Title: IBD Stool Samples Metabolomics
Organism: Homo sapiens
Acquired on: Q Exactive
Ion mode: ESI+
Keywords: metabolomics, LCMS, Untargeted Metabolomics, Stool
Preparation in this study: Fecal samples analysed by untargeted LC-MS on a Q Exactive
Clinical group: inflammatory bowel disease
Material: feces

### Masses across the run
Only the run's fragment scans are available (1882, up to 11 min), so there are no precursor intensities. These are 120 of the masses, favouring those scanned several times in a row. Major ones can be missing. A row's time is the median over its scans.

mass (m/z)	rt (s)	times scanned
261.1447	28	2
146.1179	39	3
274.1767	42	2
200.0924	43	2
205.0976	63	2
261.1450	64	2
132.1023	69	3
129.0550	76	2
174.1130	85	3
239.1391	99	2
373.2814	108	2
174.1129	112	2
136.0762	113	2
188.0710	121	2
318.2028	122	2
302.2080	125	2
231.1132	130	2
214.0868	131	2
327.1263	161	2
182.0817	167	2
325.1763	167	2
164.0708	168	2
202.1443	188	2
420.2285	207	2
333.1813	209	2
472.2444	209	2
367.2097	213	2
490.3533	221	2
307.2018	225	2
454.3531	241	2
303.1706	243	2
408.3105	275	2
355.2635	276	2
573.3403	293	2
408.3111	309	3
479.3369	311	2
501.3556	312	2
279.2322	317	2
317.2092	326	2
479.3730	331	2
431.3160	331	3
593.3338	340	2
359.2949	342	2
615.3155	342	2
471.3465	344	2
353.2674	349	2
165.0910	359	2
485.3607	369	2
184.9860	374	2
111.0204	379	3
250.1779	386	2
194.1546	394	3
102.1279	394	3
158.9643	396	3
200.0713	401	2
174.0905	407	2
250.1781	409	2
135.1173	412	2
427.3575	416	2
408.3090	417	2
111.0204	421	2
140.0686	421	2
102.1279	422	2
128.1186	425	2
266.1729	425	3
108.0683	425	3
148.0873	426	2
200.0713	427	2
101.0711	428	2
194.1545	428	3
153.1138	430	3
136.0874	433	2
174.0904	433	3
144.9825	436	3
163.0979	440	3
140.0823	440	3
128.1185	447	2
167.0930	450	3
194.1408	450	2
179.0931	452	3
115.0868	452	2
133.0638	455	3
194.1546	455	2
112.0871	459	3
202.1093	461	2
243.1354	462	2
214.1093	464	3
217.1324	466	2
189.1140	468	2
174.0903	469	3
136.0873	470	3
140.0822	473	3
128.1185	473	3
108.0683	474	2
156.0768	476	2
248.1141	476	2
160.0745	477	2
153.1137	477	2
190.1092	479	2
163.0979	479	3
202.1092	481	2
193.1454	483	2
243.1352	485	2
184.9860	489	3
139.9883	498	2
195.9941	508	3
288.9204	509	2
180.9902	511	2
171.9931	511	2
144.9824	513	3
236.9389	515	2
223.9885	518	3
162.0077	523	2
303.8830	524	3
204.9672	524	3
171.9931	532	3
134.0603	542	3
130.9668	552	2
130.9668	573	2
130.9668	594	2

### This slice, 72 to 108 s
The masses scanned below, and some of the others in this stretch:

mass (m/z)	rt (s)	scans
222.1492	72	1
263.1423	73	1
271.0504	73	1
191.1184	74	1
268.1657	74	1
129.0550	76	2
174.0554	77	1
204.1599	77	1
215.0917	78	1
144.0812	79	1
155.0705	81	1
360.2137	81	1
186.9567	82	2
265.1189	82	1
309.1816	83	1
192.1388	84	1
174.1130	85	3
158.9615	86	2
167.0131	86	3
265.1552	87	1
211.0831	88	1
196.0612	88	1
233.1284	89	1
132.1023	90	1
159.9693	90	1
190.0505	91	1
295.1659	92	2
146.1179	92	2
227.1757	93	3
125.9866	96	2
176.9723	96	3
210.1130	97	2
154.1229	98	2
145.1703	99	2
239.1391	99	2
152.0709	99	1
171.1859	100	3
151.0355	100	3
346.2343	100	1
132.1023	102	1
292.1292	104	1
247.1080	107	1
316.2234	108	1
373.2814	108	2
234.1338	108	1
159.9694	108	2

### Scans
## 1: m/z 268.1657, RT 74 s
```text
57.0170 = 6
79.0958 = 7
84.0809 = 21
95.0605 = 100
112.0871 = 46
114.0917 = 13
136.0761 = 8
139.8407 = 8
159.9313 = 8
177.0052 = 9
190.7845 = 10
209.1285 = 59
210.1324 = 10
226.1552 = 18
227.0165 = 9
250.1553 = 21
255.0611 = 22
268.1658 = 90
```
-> Ion C13H22N3O3+, likely [M+H]+ of C13H21N3O3; structure open. Confidence 0.81.
Possible structures for C13H21N3O3 [M+H]+ (probability): O=C(O)CCCCCCC(=O)NCCc1cnc[nH]1 (in silico), p=12% | His-C7:0, CCCCCCC(=O)NC(Cc1ncc[nH]1)C(=O)O, p=5% | 2-(heptanoylamino)-3-(1H-imidazol-5-yl)propanoic acid, CCCCCCC(=O)NC(Cc1cnc[nH]1)C(=O)O (in silico), p=4% | none of these, p=79%

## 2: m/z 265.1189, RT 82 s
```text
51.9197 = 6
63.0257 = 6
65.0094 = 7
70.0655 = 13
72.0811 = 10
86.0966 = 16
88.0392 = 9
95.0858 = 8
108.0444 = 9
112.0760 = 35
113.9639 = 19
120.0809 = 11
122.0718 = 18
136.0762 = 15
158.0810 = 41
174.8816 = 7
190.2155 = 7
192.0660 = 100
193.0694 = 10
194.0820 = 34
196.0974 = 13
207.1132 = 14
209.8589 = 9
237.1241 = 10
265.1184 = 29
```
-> Composition C13H17N2O4+; not identified further. Confidence 0.99.

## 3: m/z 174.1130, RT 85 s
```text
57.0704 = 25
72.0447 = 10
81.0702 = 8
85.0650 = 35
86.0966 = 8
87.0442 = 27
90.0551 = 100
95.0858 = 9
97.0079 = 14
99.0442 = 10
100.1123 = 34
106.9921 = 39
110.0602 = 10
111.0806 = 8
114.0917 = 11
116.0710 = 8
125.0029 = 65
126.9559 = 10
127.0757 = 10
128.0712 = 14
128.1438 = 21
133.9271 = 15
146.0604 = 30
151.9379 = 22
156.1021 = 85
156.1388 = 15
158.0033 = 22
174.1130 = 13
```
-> Composition C8H16NO3+; not identified further. Confidence 0.95.

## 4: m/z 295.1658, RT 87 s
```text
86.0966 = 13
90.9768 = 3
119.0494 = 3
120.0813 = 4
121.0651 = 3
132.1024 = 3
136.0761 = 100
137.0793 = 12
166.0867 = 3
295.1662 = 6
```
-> Putatively H-Tyr-Leu-OH (C15H22N2O4, [M+H]+): CC(C)CC(NC(=O)C(N)Cc1ccc(O)cc1)C(=O)O Ambiguous: H-Tyr-Ile-OH (CCC(C)C(NC(=O)C(N)Cc1ccc(O)cc1)C(=O)O) fits too.

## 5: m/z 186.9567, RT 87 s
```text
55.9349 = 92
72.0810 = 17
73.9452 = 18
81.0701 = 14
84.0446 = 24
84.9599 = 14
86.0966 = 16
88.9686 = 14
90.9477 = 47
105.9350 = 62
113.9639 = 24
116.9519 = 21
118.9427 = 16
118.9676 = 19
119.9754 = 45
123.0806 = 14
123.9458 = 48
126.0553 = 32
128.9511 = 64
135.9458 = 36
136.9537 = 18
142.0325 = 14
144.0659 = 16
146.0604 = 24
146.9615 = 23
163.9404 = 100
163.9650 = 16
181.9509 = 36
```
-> Likely inorganic or metal-containing ion. Confidence 0.80.

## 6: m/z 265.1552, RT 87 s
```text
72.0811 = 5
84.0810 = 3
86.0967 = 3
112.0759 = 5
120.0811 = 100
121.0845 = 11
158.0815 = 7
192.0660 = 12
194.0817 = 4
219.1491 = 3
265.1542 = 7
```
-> C14H20N2O3, [M+H]+: Phenylalanylvaline or an isomer (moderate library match). CC(C)C(NC(=O)C(N)Cc1ccccc1)C(=O)O

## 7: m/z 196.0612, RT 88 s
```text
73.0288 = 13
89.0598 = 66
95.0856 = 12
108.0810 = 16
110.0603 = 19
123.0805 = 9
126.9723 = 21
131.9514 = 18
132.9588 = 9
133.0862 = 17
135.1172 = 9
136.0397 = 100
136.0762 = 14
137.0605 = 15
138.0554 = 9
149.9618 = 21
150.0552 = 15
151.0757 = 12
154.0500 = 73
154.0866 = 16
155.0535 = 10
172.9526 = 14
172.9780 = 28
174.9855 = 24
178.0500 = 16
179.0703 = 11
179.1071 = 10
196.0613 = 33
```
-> Losses from the precursor: H2O to 178.0500, C2H2O to 154.0500, C2H4O2 to 136.0397, C3H2O3 to 110.0603. Ion C9H10NO4+, likely [M+H]+ of C9H9NO4; structure open. Confidence 0.76.

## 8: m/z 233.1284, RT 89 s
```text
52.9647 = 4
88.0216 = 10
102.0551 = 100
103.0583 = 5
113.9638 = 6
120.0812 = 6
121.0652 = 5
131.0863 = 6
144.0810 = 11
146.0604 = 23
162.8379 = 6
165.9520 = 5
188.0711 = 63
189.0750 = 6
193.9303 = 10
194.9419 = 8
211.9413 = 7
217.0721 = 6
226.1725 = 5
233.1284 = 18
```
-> Losses from the precursor: C2H7N to 188.0711. Tentatively 2-(dimethylamino)-3-(1H-indol-3-yl)propanoic acid, CN(C)C(Cc1c[nH]c2ccccc12)C(=O)O (C13H16N2O2, [M+H]+). Confidence 0.69. Likely class: Indoles and derivatives.
Possible structures for C13H16N2O2 [M+H]+ (probability): 2-(dimethylamino)-3-(1H-indol-3-yl)propanoic acid, CN(C)C(Cc1c[nH]c2ccccc12)C(=O)O, p=69% | none of these, p=31%

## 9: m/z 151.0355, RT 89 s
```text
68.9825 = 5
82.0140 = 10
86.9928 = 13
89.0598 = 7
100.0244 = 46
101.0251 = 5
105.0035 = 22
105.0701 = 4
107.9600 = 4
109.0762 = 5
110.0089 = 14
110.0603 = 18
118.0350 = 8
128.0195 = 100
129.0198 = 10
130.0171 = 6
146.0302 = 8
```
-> Reads as magnesium adduct ion (MgC5H7N2O2+). Confidence 0.79.

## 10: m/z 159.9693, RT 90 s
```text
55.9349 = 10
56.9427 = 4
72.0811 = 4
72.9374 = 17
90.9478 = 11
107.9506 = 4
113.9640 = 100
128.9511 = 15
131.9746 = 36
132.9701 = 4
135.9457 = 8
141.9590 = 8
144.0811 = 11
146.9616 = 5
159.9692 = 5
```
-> Likely inorganic or metal-containing ion. Confidence 0.80.

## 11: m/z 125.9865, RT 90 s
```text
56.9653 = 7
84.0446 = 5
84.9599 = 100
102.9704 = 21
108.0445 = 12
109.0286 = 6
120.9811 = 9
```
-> Reads as calcium adduct ion (CaC3H4NO2+). Confidence 0.65.

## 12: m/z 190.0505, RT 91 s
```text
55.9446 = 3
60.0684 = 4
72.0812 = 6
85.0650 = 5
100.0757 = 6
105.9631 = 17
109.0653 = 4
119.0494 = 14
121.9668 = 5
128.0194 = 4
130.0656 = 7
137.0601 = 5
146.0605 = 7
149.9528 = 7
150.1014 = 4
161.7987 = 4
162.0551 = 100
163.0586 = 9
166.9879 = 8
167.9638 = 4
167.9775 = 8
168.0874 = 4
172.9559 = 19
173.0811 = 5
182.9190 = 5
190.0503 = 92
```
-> Losses from the precursor: CO to 162.0551. Ion C10H8NO3+, likely [M+H]+ of C10H7NO3; structure open. This scan alone may not settle the call. Confidence 0.83.
Possible structures for C10H7NO3 [M+H]+ (probability): Kynurenic acid, O=C(O)c1cc(=O)c2ccccc2[nH]1, p=27% | oxepino[4,5-b]pyridine-3-carboxylic acid, O=C(O)c1cnc2c(c1)C=COC=C2, p=5% | none of these, p=68%

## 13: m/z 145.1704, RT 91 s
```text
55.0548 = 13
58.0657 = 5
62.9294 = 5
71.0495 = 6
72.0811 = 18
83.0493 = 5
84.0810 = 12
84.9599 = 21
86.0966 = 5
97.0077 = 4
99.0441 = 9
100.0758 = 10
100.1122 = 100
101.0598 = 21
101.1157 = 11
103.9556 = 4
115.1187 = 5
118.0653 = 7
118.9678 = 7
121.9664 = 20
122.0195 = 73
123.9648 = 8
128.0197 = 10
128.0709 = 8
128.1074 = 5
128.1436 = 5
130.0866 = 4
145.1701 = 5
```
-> Losses from the precursor: C2H7N to 100.1122. Ion C8H21N2+, likely [M+H]+ of C8H20N2; structure open. Much of the strong signal is not assigned to this ion.

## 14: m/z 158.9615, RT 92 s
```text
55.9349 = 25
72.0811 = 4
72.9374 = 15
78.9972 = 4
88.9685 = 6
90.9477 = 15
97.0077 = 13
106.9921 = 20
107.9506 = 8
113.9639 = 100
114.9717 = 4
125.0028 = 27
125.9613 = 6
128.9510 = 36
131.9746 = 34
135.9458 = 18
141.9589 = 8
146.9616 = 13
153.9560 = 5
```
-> Likely salt cluster ion. Confidence 0.80.

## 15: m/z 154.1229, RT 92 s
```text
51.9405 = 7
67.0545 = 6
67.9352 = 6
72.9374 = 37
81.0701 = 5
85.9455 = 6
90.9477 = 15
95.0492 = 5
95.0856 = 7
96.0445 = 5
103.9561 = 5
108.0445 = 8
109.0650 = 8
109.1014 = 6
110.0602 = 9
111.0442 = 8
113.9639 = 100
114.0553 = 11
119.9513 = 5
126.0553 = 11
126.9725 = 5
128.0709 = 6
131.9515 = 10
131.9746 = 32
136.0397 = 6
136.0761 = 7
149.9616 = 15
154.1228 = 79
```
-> Tentative composition C9H16NO+. This scan alone may not settle the call. Much of the strong signal is not assigned to this ion.

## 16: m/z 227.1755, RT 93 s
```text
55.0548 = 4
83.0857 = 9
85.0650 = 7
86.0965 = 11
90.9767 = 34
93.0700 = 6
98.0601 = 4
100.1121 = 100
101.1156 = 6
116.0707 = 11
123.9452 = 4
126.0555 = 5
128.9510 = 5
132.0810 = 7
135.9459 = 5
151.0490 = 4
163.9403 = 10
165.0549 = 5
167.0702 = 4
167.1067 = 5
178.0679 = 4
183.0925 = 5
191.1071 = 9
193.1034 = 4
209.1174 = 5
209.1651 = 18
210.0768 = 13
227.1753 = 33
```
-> Losses from the precursor: H2O to 209.1651. Ion C12H23N2O2+, likely [M+H]+ of C12H22N2O2; structure open. Confidence 0.78.

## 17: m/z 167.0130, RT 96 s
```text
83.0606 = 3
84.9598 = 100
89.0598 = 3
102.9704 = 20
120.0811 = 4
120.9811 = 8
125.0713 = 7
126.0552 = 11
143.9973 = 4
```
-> Likely inorganic or metal-containing ion. Confidence 0.80.

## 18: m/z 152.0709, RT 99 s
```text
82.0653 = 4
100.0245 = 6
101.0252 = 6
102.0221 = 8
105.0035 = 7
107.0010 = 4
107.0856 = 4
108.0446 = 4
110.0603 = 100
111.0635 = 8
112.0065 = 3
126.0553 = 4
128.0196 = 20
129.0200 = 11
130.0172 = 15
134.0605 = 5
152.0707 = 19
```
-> Best structure, with high confidence: Acetaminophen, CC(=O)Nc1ccc(O)cc1 (C8H9NO2, [M+H]+). Confidence 0.91. Likely class: Phenols.
Possible structures for C8H9NO2 [M+H]+ (probability): Acetaminophen, CC(=O)Nc1ccc(O)cc1, p=91% | none of these, p=9%

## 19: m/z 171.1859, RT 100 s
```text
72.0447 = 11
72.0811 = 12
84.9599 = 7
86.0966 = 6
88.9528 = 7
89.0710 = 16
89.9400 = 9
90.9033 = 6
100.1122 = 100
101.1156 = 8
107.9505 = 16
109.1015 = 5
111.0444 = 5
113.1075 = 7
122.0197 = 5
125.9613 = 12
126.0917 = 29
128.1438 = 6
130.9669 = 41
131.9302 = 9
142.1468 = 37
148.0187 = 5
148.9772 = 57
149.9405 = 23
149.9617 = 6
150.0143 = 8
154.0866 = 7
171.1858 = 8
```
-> Ion C10H23N2+, likely [M+H]+ of C10H22N2; structure open. Much of the strong signal is not assigned to this ion.

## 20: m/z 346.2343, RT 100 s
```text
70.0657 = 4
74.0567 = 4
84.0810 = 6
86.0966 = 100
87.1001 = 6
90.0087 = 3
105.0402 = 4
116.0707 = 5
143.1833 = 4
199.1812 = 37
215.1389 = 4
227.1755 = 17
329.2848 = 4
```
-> Tentatively Leu-Leu-Thr, CC(C)CC(N)C(=O)NC(CC(C)C)C(=O)NC(C(=O)O)C(C)O or a related isomer (C16H31N3O5, [M+H]+). Confidence 0.50. Likely class: Polypeptides.

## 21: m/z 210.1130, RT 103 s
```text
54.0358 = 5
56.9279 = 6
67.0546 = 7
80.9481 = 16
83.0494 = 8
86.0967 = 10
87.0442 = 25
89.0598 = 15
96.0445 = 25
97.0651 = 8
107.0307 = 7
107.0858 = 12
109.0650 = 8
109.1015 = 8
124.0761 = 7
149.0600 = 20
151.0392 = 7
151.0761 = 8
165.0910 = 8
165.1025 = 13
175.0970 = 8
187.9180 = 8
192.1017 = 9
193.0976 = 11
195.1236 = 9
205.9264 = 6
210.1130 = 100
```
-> Losses from the precursor: H2O to 192.1017, CH3NO to 165.0910, C3H9N to 151.0392. Tentative composition C11H16NO3+. Confidence 0.80.

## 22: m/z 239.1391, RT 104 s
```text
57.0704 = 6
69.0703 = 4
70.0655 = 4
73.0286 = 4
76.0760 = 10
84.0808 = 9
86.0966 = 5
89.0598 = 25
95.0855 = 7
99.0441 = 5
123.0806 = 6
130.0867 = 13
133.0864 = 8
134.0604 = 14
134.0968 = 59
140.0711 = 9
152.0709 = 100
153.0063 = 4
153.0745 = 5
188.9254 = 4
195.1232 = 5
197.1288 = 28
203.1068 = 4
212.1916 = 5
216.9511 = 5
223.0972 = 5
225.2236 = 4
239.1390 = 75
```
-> Composition C12H19N2O3+; not identified further. Confidence 0.93.
Possible structures for C12H18N2O3 [M+H]+ (probability): CC(=O)NC(CCCCn1cccc1)C(=O)O (in silico), p=13% | CCCC(=O)NCc1c(O)c(=O)cc(C)n1C, p=5% | none of these, p=82%

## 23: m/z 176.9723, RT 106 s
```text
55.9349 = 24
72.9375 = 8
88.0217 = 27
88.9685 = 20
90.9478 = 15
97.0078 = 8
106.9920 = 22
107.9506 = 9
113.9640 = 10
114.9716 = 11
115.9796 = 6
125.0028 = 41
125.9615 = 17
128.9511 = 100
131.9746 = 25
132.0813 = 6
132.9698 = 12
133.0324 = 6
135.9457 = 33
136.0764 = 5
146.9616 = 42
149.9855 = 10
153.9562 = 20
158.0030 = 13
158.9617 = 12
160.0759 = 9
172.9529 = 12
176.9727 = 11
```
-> Likely inorganic or metal-containing ion. Confidence 0.80.

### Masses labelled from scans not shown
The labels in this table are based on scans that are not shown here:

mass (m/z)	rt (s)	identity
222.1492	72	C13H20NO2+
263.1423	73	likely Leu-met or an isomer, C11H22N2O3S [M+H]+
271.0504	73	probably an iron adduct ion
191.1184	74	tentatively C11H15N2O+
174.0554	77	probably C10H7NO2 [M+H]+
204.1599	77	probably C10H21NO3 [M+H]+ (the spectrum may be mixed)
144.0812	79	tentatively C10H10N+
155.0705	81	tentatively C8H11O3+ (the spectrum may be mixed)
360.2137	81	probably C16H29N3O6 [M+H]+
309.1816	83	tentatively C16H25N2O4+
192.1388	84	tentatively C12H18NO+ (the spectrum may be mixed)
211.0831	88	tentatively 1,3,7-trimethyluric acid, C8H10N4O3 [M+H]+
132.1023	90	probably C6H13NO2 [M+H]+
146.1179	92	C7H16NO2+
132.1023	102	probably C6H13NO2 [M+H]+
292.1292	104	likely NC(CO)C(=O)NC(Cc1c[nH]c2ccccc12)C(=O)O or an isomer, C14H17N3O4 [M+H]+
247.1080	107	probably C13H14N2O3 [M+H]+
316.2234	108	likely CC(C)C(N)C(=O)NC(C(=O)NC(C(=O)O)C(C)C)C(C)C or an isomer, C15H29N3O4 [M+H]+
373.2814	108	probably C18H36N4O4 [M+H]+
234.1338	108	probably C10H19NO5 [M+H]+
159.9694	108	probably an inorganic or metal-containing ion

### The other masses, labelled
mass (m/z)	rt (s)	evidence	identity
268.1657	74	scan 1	probably C13H21N3O3 [M+H]+
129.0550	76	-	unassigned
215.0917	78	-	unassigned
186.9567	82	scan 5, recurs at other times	probably an inorganic or metal-containing ion (perhaps background, or a peak's tail)
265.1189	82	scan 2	C13H17N2O4+
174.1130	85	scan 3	C8H16NO3+
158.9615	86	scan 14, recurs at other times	probably a salt cluster ion (perhaps background, or a peak's tail)
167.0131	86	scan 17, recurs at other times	probably an inorganic or metal-containing ion (perhaps background, or a peak's tail)
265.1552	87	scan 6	tentatively Phenylalanylvaline or an isomer, C14H20N2O3 [M+H]+
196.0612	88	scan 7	probably C9H9NO4 [M+H]+
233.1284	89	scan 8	tentatively 2-(dimethylamino)-3-(1H-indol-3-yl)propanoic acid, C13H16N2O2 [M+H]+
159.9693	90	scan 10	probably an inorganic or metal-containing ion
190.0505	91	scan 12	probably C10H7NO3 [M+H]+
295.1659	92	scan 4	putatively H-Tyr-Leu-OH or an isomer, C15H22N2O4 [M+H]+
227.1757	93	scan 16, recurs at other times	probably C12H22N2O2 [M+H]+ (perhaps background, or a peak's tail)
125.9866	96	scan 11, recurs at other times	probably a calcium adduct ion (perhaps background, or a peak's tail)
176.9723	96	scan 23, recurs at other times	probably an inorganic or metal-containing ion (perhaps background, or a peak's tail)
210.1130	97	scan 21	tentatively C11H16NO3+
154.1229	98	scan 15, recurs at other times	tentatively C9H16NO+ (the spectrum may be mixed) (perhaps background, or a peak's tail)
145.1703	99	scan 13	probably C8H20N2 [M+H]+ (the spectrum may be mixed)
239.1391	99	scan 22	C12H19N2O3+
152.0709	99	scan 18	Acetaminophen, C8H9NO2 [M+H]+
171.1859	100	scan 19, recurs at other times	probably C10H22N2 [M+H]+ (the spectrum may be mixed) (perhaps background, or a peak's tail)
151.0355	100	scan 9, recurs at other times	probably a magnesium adduct ion (perhaps background, or a peak's tail)
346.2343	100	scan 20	tentatively Leu-Leu-Thr or an isomer, C16H31N3O5 [M+H]+